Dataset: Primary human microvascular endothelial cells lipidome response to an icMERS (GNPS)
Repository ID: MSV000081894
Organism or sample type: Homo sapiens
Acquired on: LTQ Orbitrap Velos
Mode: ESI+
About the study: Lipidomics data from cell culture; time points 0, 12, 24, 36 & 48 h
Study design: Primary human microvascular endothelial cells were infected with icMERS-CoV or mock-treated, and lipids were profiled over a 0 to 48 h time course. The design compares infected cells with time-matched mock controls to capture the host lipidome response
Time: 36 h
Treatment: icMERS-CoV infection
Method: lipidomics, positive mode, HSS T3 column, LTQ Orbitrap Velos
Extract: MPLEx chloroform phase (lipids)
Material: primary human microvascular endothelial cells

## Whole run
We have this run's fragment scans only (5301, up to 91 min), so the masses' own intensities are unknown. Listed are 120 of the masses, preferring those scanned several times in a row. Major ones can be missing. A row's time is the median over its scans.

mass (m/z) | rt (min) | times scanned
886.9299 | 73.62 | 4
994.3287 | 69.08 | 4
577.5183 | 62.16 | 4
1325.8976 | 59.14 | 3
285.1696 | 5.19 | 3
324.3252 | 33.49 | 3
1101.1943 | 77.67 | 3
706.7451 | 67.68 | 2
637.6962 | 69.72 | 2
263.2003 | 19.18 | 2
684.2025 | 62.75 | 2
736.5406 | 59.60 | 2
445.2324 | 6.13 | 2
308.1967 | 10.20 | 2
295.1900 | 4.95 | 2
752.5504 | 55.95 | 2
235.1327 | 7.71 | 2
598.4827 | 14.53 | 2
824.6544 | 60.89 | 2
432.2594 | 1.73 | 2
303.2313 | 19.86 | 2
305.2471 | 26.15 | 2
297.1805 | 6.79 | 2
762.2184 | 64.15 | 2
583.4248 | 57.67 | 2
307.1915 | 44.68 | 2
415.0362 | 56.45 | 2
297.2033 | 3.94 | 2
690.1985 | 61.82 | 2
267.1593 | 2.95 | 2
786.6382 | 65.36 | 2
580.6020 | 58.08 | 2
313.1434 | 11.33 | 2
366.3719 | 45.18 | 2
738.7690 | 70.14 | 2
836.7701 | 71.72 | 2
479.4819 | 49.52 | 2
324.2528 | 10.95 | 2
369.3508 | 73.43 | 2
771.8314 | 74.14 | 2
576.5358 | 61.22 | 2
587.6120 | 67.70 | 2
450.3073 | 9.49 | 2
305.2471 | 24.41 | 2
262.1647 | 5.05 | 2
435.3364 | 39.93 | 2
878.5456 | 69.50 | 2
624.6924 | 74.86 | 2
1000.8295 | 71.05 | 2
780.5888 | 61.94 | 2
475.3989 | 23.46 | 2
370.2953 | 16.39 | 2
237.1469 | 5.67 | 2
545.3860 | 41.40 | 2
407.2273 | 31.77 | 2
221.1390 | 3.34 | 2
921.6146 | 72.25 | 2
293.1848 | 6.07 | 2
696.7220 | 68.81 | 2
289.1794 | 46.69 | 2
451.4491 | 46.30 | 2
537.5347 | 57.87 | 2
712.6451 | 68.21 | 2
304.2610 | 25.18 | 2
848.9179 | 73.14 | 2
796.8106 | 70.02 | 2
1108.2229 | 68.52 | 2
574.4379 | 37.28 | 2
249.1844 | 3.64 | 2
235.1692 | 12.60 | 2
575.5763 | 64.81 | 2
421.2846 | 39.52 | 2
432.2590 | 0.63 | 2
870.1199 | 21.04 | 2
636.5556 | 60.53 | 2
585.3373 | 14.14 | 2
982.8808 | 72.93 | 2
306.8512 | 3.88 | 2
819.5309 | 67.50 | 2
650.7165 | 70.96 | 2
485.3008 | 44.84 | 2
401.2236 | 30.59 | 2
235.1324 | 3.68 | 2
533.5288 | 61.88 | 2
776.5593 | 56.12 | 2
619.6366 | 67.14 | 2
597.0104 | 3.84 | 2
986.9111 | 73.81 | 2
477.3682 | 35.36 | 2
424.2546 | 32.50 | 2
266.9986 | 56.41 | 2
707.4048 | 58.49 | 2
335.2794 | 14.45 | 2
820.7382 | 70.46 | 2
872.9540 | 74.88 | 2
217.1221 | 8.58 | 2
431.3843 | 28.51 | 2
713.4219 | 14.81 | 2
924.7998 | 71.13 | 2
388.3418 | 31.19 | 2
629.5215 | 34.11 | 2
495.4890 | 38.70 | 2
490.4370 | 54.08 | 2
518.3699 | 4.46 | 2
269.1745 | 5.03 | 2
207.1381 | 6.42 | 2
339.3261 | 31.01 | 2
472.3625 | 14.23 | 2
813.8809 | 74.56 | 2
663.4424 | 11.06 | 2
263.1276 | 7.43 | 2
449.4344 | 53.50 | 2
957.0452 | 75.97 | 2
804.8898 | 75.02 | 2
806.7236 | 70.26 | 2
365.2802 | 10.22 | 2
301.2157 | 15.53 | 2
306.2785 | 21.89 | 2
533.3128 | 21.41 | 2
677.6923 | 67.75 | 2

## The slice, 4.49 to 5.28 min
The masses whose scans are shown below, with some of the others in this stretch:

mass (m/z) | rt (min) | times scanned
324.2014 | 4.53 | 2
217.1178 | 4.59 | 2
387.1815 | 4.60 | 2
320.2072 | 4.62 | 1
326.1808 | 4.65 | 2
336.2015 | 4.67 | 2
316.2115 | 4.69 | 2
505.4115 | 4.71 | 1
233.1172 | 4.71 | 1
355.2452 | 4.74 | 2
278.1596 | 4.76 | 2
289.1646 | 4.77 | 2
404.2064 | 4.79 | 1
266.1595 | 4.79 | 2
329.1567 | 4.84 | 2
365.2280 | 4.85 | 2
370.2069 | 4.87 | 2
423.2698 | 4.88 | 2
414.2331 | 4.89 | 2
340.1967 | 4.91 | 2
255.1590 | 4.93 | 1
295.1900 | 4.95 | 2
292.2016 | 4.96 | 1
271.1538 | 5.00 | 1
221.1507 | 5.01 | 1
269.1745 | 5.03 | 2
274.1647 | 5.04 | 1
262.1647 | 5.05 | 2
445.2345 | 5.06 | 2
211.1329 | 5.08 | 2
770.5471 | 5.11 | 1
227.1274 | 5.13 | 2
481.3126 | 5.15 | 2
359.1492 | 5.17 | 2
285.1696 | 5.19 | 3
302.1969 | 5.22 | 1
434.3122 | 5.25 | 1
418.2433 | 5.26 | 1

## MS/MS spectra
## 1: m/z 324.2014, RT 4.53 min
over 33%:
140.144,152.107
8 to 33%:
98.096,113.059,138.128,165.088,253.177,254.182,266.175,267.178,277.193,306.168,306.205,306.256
Fragments with one fitting formula: 140.144 C9H18N+, 98.096 C6H12N+. Ranked ion formulas (unconfirmed): C14H30NO7+, score 0.08. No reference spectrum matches.

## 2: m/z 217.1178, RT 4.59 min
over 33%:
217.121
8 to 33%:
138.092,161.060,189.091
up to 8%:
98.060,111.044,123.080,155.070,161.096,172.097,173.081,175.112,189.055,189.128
Neutral losses: CH3NO to 172.097. Fragments with one fitting formula: 172.097 C8H14NO3+, 155.070 C8H11O3+, 138.092 C8H12NO+, 111.044 C6H7O2+, 98.060 C5H8NO+. Formula: undetermined. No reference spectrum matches.

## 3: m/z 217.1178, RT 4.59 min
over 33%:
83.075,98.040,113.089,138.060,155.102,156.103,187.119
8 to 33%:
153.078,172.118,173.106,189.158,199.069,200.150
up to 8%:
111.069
Best ion formula, uncertain: C9H17N2O4+. A better scan would help confirm this. Some main peaks are unassigned, so the spectrum may be mixed.

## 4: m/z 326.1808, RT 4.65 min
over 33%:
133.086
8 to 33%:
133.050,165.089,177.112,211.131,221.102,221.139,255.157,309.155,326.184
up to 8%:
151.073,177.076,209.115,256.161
[M+NH4]+ of C13H24O8; a weak lead is 1,3,6,9,12,15,18-heptaoxacycloicosan-2-one, O=C1OCCOCCOCCOCCOCCOCCO1 or something close to it.
Chance of each structure for C13H24O8 [M+NH4]+:
- 1,3,6,9,12,15,18-heptaoxacycloicosan-2-one, O=C1OCCOCCOCCOCCOCCOCCO1 0.39
- 1,4,7,10,13,16-hexaoxacyclooctadecane-2-carboxylic acid, O=C(O)C1COCCOCCOCCOCCOCCO1 0.05
- other 0.56
Annotated peaks:
- 133.050 = C5H9O4+
- 133.086 = C6H13O3+
- 177.076 = C7H13O5+
- 177.112 = C8H17O4+
- 221.102 = C9H17O6+
- 221.139 = C10H21O5+
- 309.155 = C13H25O8+
- 326.184 = C13H28NO8+ (precursor)

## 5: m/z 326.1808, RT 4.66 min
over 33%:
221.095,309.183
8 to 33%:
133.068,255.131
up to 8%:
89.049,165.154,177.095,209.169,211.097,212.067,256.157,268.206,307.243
Composition C13H28NO8+; not identified further. A better scan would help confirm this. Some main peaks are unassigned, so the spectrum may be mixed.

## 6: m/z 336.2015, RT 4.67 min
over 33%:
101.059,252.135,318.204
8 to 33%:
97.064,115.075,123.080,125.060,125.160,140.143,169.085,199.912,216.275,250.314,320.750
Best ion formula, uncertain: C15H30NO7+. This spectrum alone may not be enough to confirm it.
Annotated peaks:
- 97.064 = C6H9O+
- 101.059 = C5H9O2+
- 115.075 = C6H11O2+
- 123.080 = C8H11O+
- 125.060 = C7H9O2+
- 169.085 = C9H13O3+
- 252.135 = C14H20O4+•

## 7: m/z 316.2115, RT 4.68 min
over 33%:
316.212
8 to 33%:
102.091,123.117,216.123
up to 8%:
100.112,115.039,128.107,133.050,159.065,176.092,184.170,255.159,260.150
[M+H]+ of C16H29NO5; a weak lead is COC(=O)CCC(=O)OCCN1C(C)(C)CC(O)CC1(C)C or something close to it. Likely class: Fatty Acyls.
Chance of each structure for C16H29NO5 [M+H]+:
- COC(=O)CCC(=O)OCCN1C(C)(C)CC(O)CC1(C)C 0.44
- C=C(CC(=O)OC)OOCCN1C(C)(C)CC(O)CC1(C)C 0.07
- COC(=O)CCC(=O)OCCN1C(C)(C)CCC(O)C1(C)C 0.05
- other 0.44
Annotated peaks:
- 100.112 = C6H14N+
- 102.091 = C5H12NO+
- 115.039 = C5H7O3+
- 123.117 = C9H15+
- 128.107 = C7H14NO+
- 176.092 = C7H14NO4+
- 184.170 = C11H22NO+
- 216.123 = C10H18NO4+
- 316.212 = C16H30NO5+ (precursor)

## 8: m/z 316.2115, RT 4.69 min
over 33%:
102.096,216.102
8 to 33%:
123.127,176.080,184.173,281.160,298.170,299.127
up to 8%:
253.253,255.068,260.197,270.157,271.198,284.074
Composition C16H30NO5+; not identified further. A better scan would help confirm this. Some main peaks are unassigned, so the spectrum may be mixed.

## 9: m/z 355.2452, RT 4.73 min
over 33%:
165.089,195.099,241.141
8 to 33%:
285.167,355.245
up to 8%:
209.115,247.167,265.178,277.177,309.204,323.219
Ranked ion formulas (unconfirmed): C18H36NaO5+, score 0.10. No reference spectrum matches.

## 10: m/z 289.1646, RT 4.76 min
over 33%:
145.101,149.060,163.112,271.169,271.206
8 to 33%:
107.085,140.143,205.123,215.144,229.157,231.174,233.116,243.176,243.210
Best ion formula, uncertain: C14H25O6+. This ion alone may not settle the call.

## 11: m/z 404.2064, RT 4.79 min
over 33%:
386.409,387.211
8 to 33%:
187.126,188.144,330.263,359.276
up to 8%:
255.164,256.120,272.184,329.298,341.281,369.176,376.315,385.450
Best ion formula, uncertain: C22H30NO6+. Some main peaks are unassigned, so the spectrum may be mixed.

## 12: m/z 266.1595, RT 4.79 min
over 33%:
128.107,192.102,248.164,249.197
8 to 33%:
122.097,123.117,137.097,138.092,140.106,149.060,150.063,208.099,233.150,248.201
Fragments with one fitting formula: 128.107 C7H14NO+, 122.097 C8H12N+. Formula: undetermined. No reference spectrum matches.

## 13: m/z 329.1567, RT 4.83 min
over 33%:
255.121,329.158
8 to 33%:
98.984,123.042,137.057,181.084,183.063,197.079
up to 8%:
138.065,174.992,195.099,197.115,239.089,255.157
Neutral losses: C5H8O4 to 197.115. Ranked ion formulas (unconfirmed): C14H26NaO7+, score 0.13. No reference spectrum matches.

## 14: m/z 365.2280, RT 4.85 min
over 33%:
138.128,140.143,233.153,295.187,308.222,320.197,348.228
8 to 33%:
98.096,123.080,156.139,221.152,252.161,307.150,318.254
Fragments with one fitting formula: 156.139 C9H18NO+, 140.143 C9H18N+, 138.128 C9H16N+, 123.080 C8H11O+, 98.096 C6H12N+. Formula: undetermined. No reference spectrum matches.

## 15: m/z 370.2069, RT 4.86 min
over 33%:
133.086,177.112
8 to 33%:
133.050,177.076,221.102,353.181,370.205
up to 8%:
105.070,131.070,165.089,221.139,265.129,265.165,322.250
Neutral losses: NH3 to 353.181. Ranked ion formulas (unconfirmed): C15H32NO9+, score 0.84. The first would be C15H28O9 as [M+NH4]+. If C15H32NO9+: fragment formulas: 353.181 C15H29O9+, 265.129 C11H21O7+, 221.102 C9H17O6+, 177.112 C8H17O4+, 177.076 C7H13O5+, 133.086 C6H13O3+, 133.050 C5H9O4+, 105.070 C8H9+. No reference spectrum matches.

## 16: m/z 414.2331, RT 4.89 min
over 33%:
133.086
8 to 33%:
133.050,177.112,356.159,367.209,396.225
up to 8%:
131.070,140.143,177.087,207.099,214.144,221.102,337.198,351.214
Fragments with one fitting formula: 140.143 C9H18N+, 133.086 C6H13O3+, 133.050 C5H9O4+, 131.070 C6H11O3+. Often a marker: 133.086 (polyethylene glycol unit); isomers are possible. Formula: undetermined. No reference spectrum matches.

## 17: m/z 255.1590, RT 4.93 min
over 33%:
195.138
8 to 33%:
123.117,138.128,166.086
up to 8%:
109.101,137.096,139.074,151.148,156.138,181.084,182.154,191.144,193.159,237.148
Best ion formula, uncertain: C14H23O4+.
Annotated peaks:
- 109.101 = C8H13+
- 123.117 = C9H15+
- 137.096 = C9H13O+
- 151.148 = C11H19+
- 191.144 = C13H19O+
- 193.159 = C13H21O+
- 195.138 = C12H19O2+
- 237.148 = C14H21O3+

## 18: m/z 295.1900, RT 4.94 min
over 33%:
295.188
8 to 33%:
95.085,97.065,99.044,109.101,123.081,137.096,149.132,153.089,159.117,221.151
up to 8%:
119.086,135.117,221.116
Neutral losses: C6H10O4 to 149.132. Fragments with one fitting formula: 159.117 C12H15+, 149.132 C11H17+, 137.096 C9H13O+, 135.117 C10H15+, 123.081 C8H11O+, 119.086 C9H11+, 109.101 C8H13+, 95.085 C7H11+. Formula: undetermined. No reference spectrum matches.

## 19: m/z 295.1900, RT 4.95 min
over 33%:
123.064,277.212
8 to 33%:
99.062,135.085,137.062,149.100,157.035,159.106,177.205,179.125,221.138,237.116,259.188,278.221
Best ion formula, uncertain: C17H27O4+. Some main peaks are unassigned, so the spectrum may be mixed.

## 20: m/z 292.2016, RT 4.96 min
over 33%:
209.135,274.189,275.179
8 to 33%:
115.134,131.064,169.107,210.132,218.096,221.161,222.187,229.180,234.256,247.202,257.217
Best ion formula, uncertain: C16H26N3O2+.

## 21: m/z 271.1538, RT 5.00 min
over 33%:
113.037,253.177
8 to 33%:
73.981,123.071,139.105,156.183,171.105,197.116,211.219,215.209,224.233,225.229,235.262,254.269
Composition C14H23O5+; not identified further. A better scan would help confirm this. Some main peaks are unassigned, so the spectrum may be mixed.

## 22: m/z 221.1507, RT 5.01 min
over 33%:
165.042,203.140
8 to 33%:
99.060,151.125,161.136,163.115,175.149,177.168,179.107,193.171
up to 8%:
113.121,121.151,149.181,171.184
Best ion formula, uncertain: C12H22NaO2+. Some main peaks are unassigned, so the spectrum may be mixed.

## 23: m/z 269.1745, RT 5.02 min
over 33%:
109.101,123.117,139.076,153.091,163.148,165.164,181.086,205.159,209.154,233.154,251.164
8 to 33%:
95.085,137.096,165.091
Composition C15H25O4+; not identified further.
Annotated peaks:
- 95.085 = C7H11+
- 109.101 = C8H13+
- 123.117 = C9H15+
- 137.096 = C9H13O+
- 139.076 = C8H11O2+
- 153.091 = C9H13O2+
- 163.148 = C12H19+
- 165.091 = C10H13O2+
- 165.164 = C12H21+
- 181.086 = C10H13O3+
- 205.159 = C14H21O+
- 209.154 = C13H21O2+
- 233.154 = C15H21O2+
- 251.164 = C15H23O3+

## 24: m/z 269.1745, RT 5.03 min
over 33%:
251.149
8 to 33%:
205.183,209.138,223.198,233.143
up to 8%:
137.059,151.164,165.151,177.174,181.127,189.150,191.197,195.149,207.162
Composition C15H25O4+; not identified further. A better scan would help confirm this. Some main peaks are unassigned, so the spectrum may be mixed.

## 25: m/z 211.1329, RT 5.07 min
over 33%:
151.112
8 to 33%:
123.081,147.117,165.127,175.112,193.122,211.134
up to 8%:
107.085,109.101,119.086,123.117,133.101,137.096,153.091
Composition C12H19O3+; not identified further.
Annotated peaks:
- 107.085 = C8H11+
- 109.101 = C8H13+
- 119.086 = C9H11+
- 123.081 = C8H11O+
- 123.117 = C9H15+
- 133.101 = C10H13+
- 137.096 = C9H13O+
- 147.117 = C11H15+
- 151.112 = C10H15O+
- 153.091 = C9H13O2+
- 165.127 = C11H17O+
- 175.112 = C12H15O+
- 193.122 = C12H17O2+
- 211.134 = C12H19O3+ (precursor)

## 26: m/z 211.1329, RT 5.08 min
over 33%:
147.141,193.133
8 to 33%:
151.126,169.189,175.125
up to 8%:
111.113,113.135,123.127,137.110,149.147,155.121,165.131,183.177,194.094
Composition C12H19O3+; not identified further. A better scan would help confirm this. Some main peaks are unassigned, so the spectrum may be mixed.

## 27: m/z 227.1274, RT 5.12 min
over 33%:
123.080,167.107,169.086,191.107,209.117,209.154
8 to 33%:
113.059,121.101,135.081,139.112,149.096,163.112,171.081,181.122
Composition C12H19O4+; not identified further.
Annotated peaks:
- 113.059 = C6H9O2+
- 121.101 = C9H13+
- 123.080 = C8H11O+
- 135.081 = C9H11O+
- 139.112 = C9H15O+
- 149.096 = C10H13O+
- 163.112 = C11H15O+
- 167.107 = C10H15O2+
- 169.086 = C9H13O3+
- 181.122 = C11H17O2+
- 191.107 = C12H15O2+
- 209.117 = C12H17O3+

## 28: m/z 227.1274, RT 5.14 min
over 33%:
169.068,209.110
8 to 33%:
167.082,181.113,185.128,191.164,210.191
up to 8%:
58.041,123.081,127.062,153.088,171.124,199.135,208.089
Composition C12H19O4+; not identified further. A better scan would help confirm this. Some main peaks are unassigned, so the spectrum may be mixed.

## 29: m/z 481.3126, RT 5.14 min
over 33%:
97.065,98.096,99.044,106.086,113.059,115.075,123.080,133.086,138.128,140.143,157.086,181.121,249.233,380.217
Fragments with one fitting formula: 157.086 C8H13O3+, 140.143 C9H18N+, 138.128 C9H16N+, 133.086 C6H13O3+, 115.075 C6H11O2+, 106.086 C4H12NO2+, 98.096 C6H12N+, 97.065 C6H9O+. Often a marker: 133.086 (polyethylene glycol unit); isomers are possible. Formula: undetermined. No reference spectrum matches.

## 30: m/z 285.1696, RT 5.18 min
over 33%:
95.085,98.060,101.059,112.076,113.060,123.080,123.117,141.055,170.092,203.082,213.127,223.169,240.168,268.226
Best ion formula, uncertain: C15H25O5+. A better scan would help confirm this.

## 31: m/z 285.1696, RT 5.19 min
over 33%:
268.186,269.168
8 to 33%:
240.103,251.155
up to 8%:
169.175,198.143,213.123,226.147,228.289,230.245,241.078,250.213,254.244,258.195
Composition C15H25O5+; not identified further. A better scan would help confirm this. Some main peaks are unassigned, so the spectrum may be mixed.

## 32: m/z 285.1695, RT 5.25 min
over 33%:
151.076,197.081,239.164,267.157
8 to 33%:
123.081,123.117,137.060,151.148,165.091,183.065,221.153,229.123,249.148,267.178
Likely formula C15H24O5 ([M+H]+, ion C15H25O5+).
Annotated peaks:
- 123.081 = C8H11O+
- 123.117 = C9H15+
- 137.060 = C8H9O2+
- 151.076 = C9H11O2+
- 151.148 = C11H19+
- 165.091 = C10H13O2+
- 183.065 = C9H11O4+
- 197.081 = C10H13O4+
- 221.153 = C14H21O2+
- 239.164 = C14H23O3+
- 249.148 = C15H21O3+

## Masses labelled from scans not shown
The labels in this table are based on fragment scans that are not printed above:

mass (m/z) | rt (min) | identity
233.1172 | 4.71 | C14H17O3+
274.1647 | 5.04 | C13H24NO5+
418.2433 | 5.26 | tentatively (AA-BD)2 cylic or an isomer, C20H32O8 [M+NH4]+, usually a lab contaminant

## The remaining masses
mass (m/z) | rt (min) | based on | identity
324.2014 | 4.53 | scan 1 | unlabelled
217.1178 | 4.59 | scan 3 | tentatively C9H17N2O4+ (the spectrum may be mixed)
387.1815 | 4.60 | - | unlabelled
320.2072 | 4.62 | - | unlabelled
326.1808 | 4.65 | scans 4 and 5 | tentatively 1,3,6,9,12,15,18-heptaoxacycloicosan-2-one or an isomer, C13H24O8 [M+NH4]+, usually a lab contaminant
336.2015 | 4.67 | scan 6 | tentatively C15H30NO7+
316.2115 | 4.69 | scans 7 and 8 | tentatively COC(=O)CCC(=O)OCCN1C(C)(C)CC(O)CC1(C)C or an isomer, C16H29NO5 [M+H]+, usually a lab contaminant
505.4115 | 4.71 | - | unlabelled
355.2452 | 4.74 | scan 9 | unlabelled
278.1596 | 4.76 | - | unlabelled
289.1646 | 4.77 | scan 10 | tentatively C14H25O6+
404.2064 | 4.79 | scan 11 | tentatively C22H30NO6+ (the spectrum may be mixed)
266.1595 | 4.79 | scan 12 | unlabelled
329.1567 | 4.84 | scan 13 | unlabelled
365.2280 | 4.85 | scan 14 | unlabelled
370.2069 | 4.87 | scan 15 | unlabelled
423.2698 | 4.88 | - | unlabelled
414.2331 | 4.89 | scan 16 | unlabelled
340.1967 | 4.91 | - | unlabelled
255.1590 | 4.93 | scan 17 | tentatively C14H23O4+
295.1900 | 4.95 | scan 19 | tentatively C17H27O4+ (the spectrum may be mixed)
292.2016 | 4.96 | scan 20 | tentatively C16H26N3O2+
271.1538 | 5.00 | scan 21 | probably C14H23O5+ (the spectrum may be mixed)
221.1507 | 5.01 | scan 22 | tentatively C12H22NaO2+ (the spectrum may be mixed)
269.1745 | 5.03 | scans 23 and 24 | C15H25O4+
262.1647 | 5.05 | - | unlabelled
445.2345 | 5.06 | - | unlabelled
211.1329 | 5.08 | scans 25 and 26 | C12H19O3+
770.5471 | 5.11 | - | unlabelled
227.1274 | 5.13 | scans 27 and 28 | C12H19O4+
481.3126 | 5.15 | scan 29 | unlabelled
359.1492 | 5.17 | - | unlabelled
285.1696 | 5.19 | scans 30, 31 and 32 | probably C15H24O5 [M+H]+
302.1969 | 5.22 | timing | probably [M+NH4]+ of the molecule that gives 285.1696 (C15H24O5)
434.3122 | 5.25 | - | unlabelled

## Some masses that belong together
- At 5.19 min, 2 masses probably come from one molecule, C15H24O5: 285.1696 [M+H]+ and 302.1969 [M+NH4]+.